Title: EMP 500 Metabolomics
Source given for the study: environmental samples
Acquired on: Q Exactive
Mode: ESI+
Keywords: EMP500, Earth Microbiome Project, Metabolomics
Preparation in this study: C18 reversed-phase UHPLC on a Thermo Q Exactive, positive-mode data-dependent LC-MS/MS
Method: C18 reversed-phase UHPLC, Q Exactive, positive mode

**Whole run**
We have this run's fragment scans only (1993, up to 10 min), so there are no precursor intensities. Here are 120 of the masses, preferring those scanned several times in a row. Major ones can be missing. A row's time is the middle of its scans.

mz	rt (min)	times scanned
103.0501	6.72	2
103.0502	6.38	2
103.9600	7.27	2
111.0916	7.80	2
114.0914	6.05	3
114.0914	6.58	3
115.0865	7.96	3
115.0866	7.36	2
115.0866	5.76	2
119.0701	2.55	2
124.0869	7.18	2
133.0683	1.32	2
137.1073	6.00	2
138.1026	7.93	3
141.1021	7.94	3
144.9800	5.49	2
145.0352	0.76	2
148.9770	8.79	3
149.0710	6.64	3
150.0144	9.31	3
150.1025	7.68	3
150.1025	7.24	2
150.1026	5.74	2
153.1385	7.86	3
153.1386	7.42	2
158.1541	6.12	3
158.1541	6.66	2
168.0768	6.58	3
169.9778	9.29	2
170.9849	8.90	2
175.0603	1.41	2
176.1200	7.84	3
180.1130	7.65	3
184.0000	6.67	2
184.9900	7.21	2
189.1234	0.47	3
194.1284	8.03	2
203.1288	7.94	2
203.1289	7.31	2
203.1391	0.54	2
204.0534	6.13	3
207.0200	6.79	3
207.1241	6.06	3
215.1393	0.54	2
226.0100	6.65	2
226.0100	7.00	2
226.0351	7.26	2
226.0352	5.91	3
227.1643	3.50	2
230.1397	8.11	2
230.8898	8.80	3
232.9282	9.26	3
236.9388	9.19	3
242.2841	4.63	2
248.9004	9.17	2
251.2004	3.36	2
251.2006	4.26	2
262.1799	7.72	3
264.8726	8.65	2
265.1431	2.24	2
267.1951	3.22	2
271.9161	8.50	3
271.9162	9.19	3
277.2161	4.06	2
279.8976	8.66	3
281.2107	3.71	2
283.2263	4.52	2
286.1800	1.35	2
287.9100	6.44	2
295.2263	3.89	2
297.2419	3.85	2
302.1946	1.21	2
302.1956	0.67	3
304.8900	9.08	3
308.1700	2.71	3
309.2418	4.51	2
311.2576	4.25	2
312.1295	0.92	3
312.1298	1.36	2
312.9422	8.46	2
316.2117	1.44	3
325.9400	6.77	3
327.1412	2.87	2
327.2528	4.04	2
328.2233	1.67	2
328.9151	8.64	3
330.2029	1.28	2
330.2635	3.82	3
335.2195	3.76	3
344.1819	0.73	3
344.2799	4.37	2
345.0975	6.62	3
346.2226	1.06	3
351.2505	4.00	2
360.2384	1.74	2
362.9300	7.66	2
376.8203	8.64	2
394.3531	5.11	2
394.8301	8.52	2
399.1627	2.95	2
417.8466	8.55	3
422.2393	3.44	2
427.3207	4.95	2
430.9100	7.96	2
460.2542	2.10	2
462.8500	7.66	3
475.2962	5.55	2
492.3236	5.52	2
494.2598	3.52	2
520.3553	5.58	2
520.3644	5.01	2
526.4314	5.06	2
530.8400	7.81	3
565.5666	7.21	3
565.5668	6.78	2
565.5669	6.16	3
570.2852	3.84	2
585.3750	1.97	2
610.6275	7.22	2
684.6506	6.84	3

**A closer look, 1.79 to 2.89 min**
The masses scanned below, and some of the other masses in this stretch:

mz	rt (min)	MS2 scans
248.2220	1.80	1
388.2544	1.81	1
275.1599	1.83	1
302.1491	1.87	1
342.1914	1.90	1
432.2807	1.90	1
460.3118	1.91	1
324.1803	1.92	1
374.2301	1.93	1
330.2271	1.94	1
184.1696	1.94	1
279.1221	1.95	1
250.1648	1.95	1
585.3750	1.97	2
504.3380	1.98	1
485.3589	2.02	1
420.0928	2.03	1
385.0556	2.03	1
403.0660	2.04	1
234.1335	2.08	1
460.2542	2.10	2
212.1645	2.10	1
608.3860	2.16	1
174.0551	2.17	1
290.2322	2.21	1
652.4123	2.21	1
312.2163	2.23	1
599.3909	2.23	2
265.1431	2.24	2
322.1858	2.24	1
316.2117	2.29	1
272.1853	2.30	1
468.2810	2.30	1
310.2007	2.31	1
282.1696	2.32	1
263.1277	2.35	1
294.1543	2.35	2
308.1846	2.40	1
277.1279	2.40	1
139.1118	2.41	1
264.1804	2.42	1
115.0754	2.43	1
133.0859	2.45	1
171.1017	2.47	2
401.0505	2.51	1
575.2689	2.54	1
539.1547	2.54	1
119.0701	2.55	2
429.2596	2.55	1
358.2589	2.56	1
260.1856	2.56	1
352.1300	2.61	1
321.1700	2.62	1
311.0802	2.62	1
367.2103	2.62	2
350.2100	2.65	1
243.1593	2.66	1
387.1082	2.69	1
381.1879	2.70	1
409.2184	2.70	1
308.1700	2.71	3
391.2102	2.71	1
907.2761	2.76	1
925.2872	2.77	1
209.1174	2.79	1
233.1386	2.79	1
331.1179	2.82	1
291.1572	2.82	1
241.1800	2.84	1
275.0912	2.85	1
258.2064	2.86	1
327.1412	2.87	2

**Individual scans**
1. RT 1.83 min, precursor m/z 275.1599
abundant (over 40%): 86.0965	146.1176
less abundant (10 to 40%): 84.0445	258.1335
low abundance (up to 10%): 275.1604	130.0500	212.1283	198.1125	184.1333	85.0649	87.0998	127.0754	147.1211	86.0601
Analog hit: gamma-Glutamylleucine | CC(C)CC(NC(=O)CCC(N)C(=O)O)C(=O)O | [M+H]+ | delta +14.0157 | +CH2. Ion C12H23N2O5+, neutral C12H22N2O5. Suggests one more CH2 (methylated form or homolog).
Fragment ions:
275.1604 C12H23N2O5+ precursor
258.1335 C12H20NO5+
212.1283 C11H18NO3+
198.1125 C10H16NO3+
184.1333 C10H18NO2+
146.1176 C7H16NO2+
130.0500 C5H8NO3+
86.0965 C5H12N+
86.0601 C4H8NO+
84.0445 C4H6NO+

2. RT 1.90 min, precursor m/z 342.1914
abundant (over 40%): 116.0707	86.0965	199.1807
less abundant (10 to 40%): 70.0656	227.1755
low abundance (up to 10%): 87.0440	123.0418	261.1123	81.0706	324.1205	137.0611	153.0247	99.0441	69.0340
By mass alone: 116.0707 C5H10NO2+, 86.0965 C5H12N+, 70.0656 C4H8N+. Often a marker: 86.0965 (leucine or isoleucine immonium), 70.0656 (proline immonium); isomers are possible. No confident formula. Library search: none.

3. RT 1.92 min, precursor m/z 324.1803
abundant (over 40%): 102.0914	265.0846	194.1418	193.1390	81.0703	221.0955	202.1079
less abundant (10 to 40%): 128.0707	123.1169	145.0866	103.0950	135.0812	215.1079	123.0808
Tentative composition C17H26NO5+.
Fragment ions:
221.0955 C16H13O+
215.1079 C14H15O2+
202.1079 C9H16NO4+
145.0866 C7H13O3+
135.0812 C9H11O+
128.0707 C6H10NO2+
123.1169 C9H15+
123.0808 C8H11O+
102.0914 C5H12NO+
81.0703 C6H9+

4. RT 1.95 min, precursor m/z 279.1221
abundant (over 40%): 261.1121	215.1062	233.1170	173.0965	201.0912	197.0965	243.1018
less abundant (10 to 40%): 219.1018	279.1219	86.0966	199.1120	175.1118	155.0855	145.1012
Neutral losses: H2O to 261.1121, 2 H2O to 243.1018, CH2O2 to 233.1170, CH2O2 + H2O to 215.1062. By mass alone: 155.0855 C12H11+, 145.1012 C11H13+, 86.0966 C5H12N+. Often a marker: 86.0966 (leucine or isoleucine immonium); isomers are possible. No confident formula. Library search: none.

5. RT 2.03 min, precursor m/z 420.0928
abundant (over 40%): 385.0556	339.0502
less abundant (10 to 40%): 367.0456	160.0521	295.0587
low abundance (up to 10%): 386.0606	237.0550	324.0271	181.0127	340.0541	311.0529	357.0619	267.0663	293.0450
Ion C19H18NO10+, likely [M+NH4]+ of C19H14O10; structure open.
Fragment ions:
385.0556 C19H13O9+
367.0456 C19H11O8+
357.0619 C18H13O8+
339.0502 C18H11O7+
295.0587 C17H11O5+
293.0450 C17H9O5+
267.0663 C16H11O4+
237.0550 C15H9O3+
181.0127 C8H5O5+
160.0521 C10H8O2+•

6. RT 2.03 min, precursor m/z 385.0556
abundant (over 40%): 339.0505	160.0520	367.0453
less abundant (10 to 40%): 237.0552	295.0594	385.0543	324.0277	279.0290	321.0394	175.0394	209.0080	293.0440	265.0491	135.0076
Elutes with scan 5, and the two masses fit one molecule, C19H14O10, as [M+NH4]+ there and [M+H-H2O]+ here. That would make the ion C19H13O9+.
Fragment ions:
385.0543 C19H13O9+ precursor
367.0453 C19H11O8+
339.0505 C18H11O7+
295.0594 C17H11O5+
293.0440 C17H9O5+
265.0491 C16H9O4+
237.0552 C15H9O3+
209.0080 C9H5O6+
175.0394 C10H7O3+
160.0520 C10H8O2+•

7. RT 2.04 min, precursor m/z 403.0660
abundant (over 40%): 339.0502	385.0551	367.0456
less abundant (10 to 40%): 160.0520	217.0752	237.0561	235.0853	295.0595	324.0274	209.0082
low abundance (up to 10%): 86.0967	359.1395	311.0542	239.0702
Comes out with scan 5, and together they fit one molecule, C19H14O10, as [M+NH4]+ there and [M+H]+ here. The ion is then C19H15O10+.
Fragment ions:
385.0551 C19H13O9+
367.0456 C19H11O8+
339.0502 C18H11O7+
311.0542 C17H11O6+
295.0595 C17H11O5+
239.0702 C15H11O3+
237.0561 C15H9O3+
209.0082 C9H5O6+
160.0520 C10H8O2+•

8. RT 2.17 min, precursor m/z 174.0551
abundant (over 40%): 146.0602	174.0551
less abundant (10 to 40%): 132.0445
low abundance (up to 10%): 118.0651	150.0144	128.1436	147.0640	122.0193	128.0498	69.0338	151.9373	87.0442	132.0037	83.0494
Ion formula C10H8NO2+; adduct and structure open.
Fragment ions:
174.0551 C10H8NO2+ precursor
146.0602 C9H8NO+
132.0445 C8H6NO+
128.0498 C9H6N+
118.0651 C8H8N+
69.0338 C4H5O+

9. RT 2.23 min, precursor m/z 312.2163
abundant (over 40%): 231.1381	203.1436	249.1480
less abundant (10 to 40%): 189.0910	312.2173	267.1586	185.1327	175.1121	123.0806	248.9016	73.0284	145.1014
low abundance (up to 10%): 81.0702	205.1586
Tentative composition C17H30NO4+.
Fragment ions:
312.2173 C17H30NO4+ precursor
267.1586 C15H23O4+
249.1480 C15H21O3+
231.1381 C15H19O2+
205.1586 C14H21O+
203.1436 C14H19O+
185.1327 C14H17+
145.1014 C11H13+
123.0806 C8H11O+
81.0702 C6H9+
73.0284 C3H5O2+

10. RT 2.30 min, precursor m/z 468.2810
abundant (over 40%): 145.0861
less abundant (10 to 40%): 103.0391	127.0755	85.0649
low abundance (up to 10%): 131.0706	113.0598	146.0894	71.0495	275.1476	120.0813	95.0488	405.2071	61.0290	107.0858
Ranked ion formulas (unconfirmed): C21H42NO10+, score 0.79. The first would be C21H38O10 as [M+NH4]+. Under C21H42NO10+: assigned ions: 145.0861 C7H13O3+, 131.0706 C6H11O3+, 127.0755 C7H11O2+, 113.0598 C6H9O2+, 103.0391 C4H7O3+, 85.0649 C5H9O+. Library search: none.

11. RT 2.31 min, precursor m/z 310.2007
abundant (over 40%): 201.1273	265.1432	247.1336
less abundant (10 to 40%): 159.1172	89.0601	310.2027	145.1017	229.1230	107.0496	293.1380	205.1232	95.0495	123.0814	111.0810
Ion C17H28NO4+, likely [M+NH4]+ of C17H24O4; structure open.
Fragment ions:
310.2027 C17H28NO4+ precursor
265.1432 C15H21O4+
247.1336 C15H19O3+
229.1230 C15H17O2+
205.1232 C13H17O2+
201.1273 C14H17O+
159.1172 C12H15+
145.1017 C11H13+
123.0814 C8H11O+
111.0810 C7H11O+
107.0496 C7H7O+
95.0495 C6H7O+

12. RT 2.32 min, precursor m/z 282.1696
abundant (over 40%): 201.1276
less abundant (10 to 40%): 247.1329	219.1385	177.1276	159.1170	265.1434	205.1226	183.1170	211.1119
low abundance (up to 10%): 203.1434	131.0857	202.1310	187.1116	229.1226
Ion C15H24NO4+, likely [M+NH4]+ of C15H20O4; structure open. Likely class: Prenol lipids.
Fragment ions:
265.1434 C15H21O4+
247.1329 C15H19O3+
229.1226 C15H17O2+
219.1385 C14H19O2+
211.1119 C15H15O+
205.1226 C13H17O2+
203.1434 C14H19O+
201.1276 C14H17O+
187.1116 C13H15O+
183.1170 C14H15+
177.1276 C12H17O+
159.1170 C12H15+
131.0857 C10H11+

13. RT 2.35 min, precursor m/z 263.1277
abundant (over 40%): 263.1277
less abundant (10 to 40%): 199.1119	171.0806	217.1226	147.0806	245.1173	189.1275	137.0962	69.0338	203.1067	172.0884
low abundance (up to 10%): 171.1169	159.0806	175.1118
Ion formula C15H19O4+; adduct and structure open. Likely class: Lactones.
Fragment ions:
263.1277 C15H19O4+ precursor
245.1173 C15H17O3+
217.1226 C14H17O2+
203.1067 C13H15O2+
199.1119 C14H15O+
189.1275 C13H17O+
175.1118 C12H15O+
172.0884 C12H12O+•
171.1169 C13H15+
171.0806 C12H11O+
159.0806 C11H11O+
147.0806 C10H11O+
137.0962 C9H13O+
69.0338 C4H5O+

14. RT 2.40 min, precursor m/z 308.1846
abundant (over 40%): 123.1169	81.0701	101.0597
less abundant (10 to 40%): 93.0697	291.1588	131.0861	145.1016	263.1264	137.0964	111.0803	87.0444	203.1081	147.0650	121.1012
Neutral losses: NH3 to 291.1588, C2H7N to 263.1264. Ranked ion formulas (unconfirmed): C17H26NO4+, score 0.67. Under C17H26NO4+: assigned ions: 291.1588 C17H23O4+, 147.0650 C6H11O4+, 145.1016 C11H13+, 137.0964 C9H13O+, 131.0861 C10H11+, 123.1169 C9H15+, 121.1012 C9H13+, 111.0803 C7H11O+, 101.0597 C5H9O2+, 93.0697 C7H9+, 87.0444 C4H7O2+, 81.0701 C6H9+. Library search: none.

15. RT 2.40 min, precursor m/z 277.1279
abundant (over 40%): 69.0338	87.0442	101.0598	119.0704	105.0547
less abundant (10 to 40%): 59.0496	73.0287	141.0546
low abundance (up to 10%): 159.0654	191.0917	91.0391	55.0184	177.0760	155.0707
Ion C12H21O7+, likely [M+H]+ of C12H20O7; structure open.
Structure candidates for C12H20O7 [M+H]+, most likely first:
3R-[3R-(3R-Hydroxybutyryloxy)-butyryloxy)buteric acid, CC(O)CC(=O)OC(C)CC(=O)OC(C)CC(=O)O: 0.12
COC(=O)CC(C)OC(=O)CC(C)OC(=O)CCO (in silico): 0.03
something else: 0.85
Fragment ions:
191.0917 C8H15O5+
177.0760 C7H13O5+
159.0654 C7H11O4+
141.0546 C7H9O3+
119.0704 C5H11O3+
105.0547 C4H9O3+
101.0598 C5H9O2+
91.0391 C3H7O3+
87.0442 C4H7O2+
73.0287 C3H5O2+
69.0338 C4H5O+
59.0496 C3H7O+
55.0184 C3H3O+

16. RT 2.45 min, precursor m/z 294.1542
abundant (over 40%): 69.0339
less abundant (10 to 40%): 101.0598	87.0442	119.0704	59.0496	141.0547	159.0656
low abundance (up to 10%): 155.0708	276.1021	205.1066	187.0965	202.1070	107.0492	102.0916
Comes out with scan 15, and the two masses fit one molecule, C12H20O7, as [M+H]+ there and [M+NH4]+ here. The ion is then C12H24NO7+.
Fragment ions:
205.1066 C9H17O5+
202.1070 C9H16NO4+
187.0965 C9H15O4+
159.0656 C7H11O4+
155.0708 C8H11O3+
141.0547 C7H9O3+
119.0704 C5H11O3+
107.0492 C7H7O+
101.0598 C5H9O2+
87.0442 C4H7O2+
69.0339 C4H5O+
59.0496 C3H7O+

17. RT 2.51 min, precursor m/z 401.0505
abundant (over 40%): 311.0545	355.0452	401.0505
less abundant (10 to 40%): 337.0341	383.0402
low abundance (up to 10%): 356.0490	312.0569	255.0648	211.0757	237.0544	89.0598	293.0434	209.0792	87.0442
Ion C19H13O10+, likely [M+H]+ of C19H12O10; structure open.
Fragment ions:
401.0505 C19H13O10+ precursor
383.0402 C19H11O9+
355.0452 C18H11O8+
311.0545 C17H11O6+
293.0434 C17H9O5+
255.0648 C15H11O4+
237.0544 C15H9O3+

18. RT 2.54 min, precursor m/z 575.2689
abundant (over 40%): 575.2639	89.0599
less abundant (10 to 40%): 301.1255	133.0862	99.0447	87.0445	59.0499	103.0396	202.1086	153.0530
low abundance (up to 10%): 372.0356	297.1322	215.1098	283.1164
By mass alone: 133.0862 C6H13O3+, 103.0396 C4H7O3+, 99.0447 C5H7O2+, 89.0599 C4H9O2+, 87.0445 C4H7O2+, 59.0499 C3H7O+. Often a marker: 133.0862 (polyethylene glycol unit), 89.0599 (polyethylene glycol unit); isomers are possible. No confident formula. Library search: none.

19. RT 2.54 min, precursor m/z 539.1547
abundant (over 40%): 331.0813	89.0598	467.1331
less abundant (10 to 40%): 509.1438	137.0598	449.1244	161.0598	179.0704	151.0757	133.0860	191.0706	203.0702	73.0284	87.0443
Tentative composition C28H27O11+.
Structure candidates for C28H26O11 [M+H]+, most likely first:
5-MethoxyanthocercinA, COc1ccc(-c2coc3c4c(c(OC)cc3c2=O)OC(c2cc(OC)c(O)c(OC)c2)C(CO)O4)cc1O: 0.21
something else: 0.79
Fragment ions:
509.1438 C27H25O10+
467.1331 C25H23O9+
449.1244 C25H21O8+
331.0813 C17H15O7+
203.0702 C12H11O3+
191.0706 C11H11O3+
179.0704 C10H11O3+
161.0598 C10H9O2+
151.0757 C9H11O2+
137.0598 C8H9O2+
133.0860 C6H13O3+
89.0598 C4H9O2+
87.0443 C4H7O2+
73.0284 C3H5O2+

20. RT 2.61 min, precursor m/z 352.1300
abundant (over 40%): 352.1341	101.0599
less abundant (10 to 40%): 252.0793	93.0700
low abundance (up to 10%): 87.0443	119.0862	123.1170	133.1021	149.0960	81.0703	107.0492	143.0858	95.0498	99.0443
By mass alone: 143.0858 C11H11+, 133.1021 C10H13+, 123.1170 C9H15+, 119.0862 C9H11+, 101.0599 C5H9O2+, 99.0443 C5H7O2+, 95.0498 C6H7O+, 93.0700 C7H9+, 87.0443 C4H7O2+, 81.0703 C6H9+. No confident formula. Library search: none.

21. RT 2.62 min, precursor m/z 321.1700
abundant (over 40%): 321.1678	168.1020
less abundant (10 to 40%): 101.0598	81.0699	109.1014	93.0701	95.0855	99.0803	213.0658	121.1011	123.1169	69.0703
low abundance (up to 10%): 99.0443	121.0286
Ion formula C18H25O5+; adduct and structure open. This scan alone may not settle the call.
Fragment ions:
321.1678 C18H25O5+ precursor
123.1169 C9H15+
121.1011 C9H13+
121.0286 C7H5O2+
109.1014 C8H13+
101.0598 C5H9O2+
99.0803 C6H11O+
99.0443 C5H7O2+
95.0855 C7H11+
93.0701 C7H9+
81.0699 C6H9+
69.0703 C5H9+

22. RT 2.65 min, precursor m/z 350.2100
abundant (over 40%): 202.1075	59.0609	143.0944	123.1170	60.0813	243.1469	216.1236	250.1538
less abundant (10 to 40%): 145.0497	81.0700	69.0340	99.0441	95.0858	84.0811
By mass alone: 123.1170 C9H15+, 95.0858 C7H11+, 84.0811 C5H10N+, 81.0700 C6H9+, 69.0340 C4H5O+, 60.0813 C3H10N+, 59.0609 C2H7N2+. Often a marker: 84.0811 (lysine or pipecolate immonium); isomers are possible. Ranked ion formulas (unconfirmed): C15H32N3O4S+, score 0.27. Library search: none.

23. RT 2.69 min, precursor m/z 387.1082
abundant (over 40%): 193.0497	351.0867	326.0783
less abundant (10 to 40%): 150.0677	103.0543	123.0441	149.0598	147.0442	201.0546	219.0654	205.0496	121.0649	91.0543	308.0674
Ion C20H19O8+, likely [M+H]+ of C20H18O8; structure open.
Structure candidates for C20H18O8 [M+H]+, most likely first:
DCA-CC, COc1cc(C2Oc3c(OC)cc(C=CC(=O)O)cc3C2C(=O)O)ccc1O: 0.09
COc1cc(C=CC(=O)O)ccc1Oc1cc(C=CC(=O)O)cc(OC)c1O: 0.04
something else: 0.87
Fragment ions:
351.0867 C20H15O6+
326.0783 C18H14O6+•
308.0674 C18H12O5+•
219.0654 C12H11O4+
205.0496 C11H9O4+
201.0546 C12H9O3+
193.0497 C10H9O4+
150.0677 C9H10O2+•
149.0598 C9H9O2+
147.0442 C9H7O2+
123.0441 C7H7O2+
121.0649 C8H9O+
103.0543 C8H7+
91.0543 C7H7+

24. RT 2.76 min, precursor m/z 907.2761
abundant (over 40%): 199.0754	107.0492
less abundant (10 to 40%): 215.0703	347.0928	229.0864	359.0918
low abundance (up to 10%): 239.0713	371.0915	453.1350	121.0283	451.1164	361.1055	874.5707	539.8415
Tentative composition C56H43O12+. Likely class: 2-arylbenzofuran flavonoids.
Fragment ions:
371.0915 C23H15O5+
359.0918 C22H15O5+
347.0928 C21H15O5+
239.0713 C15H11O3+
229.0864 C14H13O3+
215.0703 C13H11O3+
199.0754 C13H11O2+
107.0492 C7H7O+

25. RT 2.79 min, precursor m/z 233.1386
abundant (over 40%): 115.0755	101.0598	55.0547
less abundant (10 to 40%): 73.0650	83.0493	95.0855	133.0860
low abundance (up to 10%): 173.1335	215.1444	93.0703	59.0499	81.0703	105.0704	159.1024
Ion C11H21O5+, likely [M+H]+ of C11H20O5; structure open.
Fragment ions:
159.1024 C8H15O3+
133.0860 C6H13O3+
115.0755 C6H11O2+
105.0704 C8H9+
101.0598 C5H9O2+
95.0855 C7H11+
93.0703 C7H9+
83.0493 C5H7O+
81.0703 C6H9+
73.0650 C4H9O+
59.0499 C3H7O+
55.0547 C4H7+

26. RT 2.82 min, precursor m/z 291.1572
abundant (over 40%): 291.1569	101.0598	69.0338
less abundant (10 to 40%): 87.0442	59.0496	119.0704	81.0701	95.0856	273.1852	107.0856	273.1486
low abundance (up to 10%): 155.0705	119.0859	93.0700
By mass alone: 155.0705 C8H11O3+, 119.0859 C9H11+, 119.0704 C5H11O3+, 107.0856 C8H11+, 95.0856 C7H11+, 93.0700 C7H9+, 87.0442 C4H7O2+, 81.0701 C6H9+, 69.0338 C4H5O+, 59.0496 C3H7O+. No confident formula. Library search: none.

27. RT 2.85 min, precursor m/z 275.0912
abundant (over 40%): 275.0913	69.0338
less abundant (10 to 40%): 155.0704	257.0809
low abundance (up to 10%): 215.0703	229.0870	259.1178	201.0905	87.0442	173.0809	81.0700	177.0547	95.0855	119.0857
Ion formula C15H15O5+; adduct and structure open.
Fragment ions:
275.0913 C15H15O5+ precursor
257.0809 C15H13O4+
229.0870 C14H13O3+
215.0703 C13H11O3+
201.0905 C13H13O2+
155.0704 C8H11O3+
87.0442 C4H7O2+
81.0700 C6H9+
69.0338 C4H5O+

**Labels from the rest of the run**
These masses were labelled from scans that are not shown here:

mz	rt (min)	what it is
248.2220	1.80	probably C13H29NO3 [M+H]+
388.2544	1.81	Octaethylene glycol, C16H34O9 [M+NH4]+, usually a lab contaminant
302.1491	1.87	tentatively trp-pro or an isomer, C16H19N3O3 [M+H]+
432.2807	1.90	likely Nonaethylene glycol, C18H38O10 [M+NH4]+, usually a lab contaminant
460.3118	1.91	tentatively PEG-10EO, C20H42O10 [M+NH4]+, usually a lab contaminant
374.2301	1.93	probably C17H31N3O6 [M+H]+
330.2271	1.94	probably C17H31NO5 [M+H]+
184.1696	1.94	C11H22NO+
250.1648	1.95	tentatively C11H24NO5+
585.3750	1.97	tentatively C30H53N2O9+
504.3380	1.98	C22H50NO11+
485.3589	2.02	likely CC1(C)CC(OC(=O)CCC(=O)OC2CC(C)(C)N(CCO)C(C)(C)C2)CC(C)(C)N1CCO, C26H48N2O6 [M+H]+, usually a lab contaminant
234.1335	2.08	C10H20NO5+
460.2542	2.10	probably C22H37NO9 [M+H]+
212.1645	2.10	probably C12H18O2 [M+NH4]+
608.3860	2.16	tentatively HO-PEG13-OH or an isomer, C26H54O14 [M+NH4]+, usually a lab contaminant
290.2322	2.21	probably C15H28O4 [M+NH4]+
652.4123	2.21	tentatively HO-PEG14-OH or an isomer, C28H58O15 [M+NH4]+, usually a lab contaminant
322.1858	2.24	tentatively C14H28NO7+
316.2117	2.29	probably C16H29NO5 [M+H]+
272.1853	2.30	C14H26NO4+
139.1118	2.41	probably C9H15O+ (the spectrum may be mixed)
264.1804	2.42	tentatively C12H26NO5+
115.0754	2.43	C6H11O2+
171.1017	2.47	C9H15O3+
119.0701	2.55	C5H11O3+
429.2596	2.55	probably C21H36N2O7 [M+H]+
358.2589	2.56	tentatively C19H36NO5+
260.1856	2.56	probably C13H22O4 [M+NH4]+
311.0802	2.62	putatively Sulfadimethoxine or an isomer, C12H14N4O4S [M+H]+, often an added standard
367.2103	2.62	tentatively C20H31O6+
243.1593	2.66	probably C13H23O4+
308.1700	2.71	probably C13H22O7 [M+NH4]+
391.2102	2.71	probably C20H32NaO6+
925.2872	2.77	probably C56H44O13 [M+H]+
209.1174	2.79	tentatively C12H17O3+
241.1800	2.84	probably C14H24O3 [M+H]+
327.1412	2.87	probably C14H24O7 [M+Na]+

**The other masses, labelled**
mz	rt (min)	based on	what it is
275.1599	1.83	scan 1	probably C12H22N2O5 [M+H]+
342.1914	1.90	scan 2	no label
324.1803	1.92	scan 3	tentatively C17H26NO5+
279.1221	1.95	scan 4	no label
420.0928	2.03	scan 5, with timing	probably [M+NH4]+ of the molecule that gives 403.0660 (C19H14O10)
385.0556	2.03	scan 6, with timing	probably [M+H-H2O]+ of the molecule that gives 403.0660 (C19H14O10)
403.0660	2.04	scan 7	probably C19H14O10 [M+H]+
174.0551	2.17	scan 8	C10H8NO2+
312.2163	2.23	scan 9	tentatively C17H30NO4+
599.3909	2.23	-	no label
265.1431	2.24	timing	probably [M+H]+ of the molecule that gives 282.1696 (C15H20O4)
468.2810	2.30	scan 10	no label
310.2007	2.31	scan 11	probably C17H24O4 [M+NH4]+
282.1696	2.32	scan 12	probably C15H20O4 [M+NH4]+
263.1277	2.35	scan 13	C15H19O4+
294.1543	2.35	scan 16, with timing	probably [M+NH4]+ of the molecule that gives 277.1279 (C12H20O7)
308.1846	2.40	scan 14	no label
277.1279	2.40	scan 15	probably C12H20O7 [M+H]+
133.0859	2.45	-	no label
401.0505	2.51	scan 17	probably C19H12O10 [M+H]+
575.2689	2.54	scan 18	no label
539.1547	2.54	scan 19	tentatively C28H27O11+
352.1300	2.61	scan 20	no label
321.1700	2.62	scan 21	probably C18H25O5+
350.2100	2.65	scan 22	no label
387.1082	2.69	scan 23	probably C20H18O8 [M+H]+
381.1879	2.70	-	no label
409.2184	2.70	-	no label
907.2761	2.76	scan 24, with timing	probably [M+H-H2O]+ of the molecule that gives 925.2872 (C56H44O13)
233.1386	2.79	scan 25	probably C11H20O5 [M+H]+
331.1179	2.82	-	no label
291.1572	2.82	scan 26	no label
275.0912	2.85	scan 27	C15H15O5+
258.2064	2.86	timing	probably [M+NH4]+ of the molecule that gives 241.1800 (C14H24O3)

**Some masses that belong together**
- At 2.04 min, 3 masses probably come from one molecule, C19H14O10: 403.0660 [M+H]+, 420.0928 [M+NH4]+ and 385.0556 [M+H-H2O]+.
- At 2.32 min, 2 masses probably come from one molecule, C15H20O4: 282.1696 [M+NH4]+ and 265.1431 [M+H]+.
- At 2.40 min, 2 masses probably come from one molecule, C12H20O7: 277.1279 [M+H]+ and 294.1543 [M+NH4]+.
- At 2.77 min, 2 masses probably come from one molecule, C56H44O13: 925.2872 [M+H]+ and 907.2761 [M+H-H2O]+.
- At 2.84 min, 2 masses probably come from one molecule, C14H24O3: 241.1800 [M+H]+ and 258.2064 [M+NH4]+.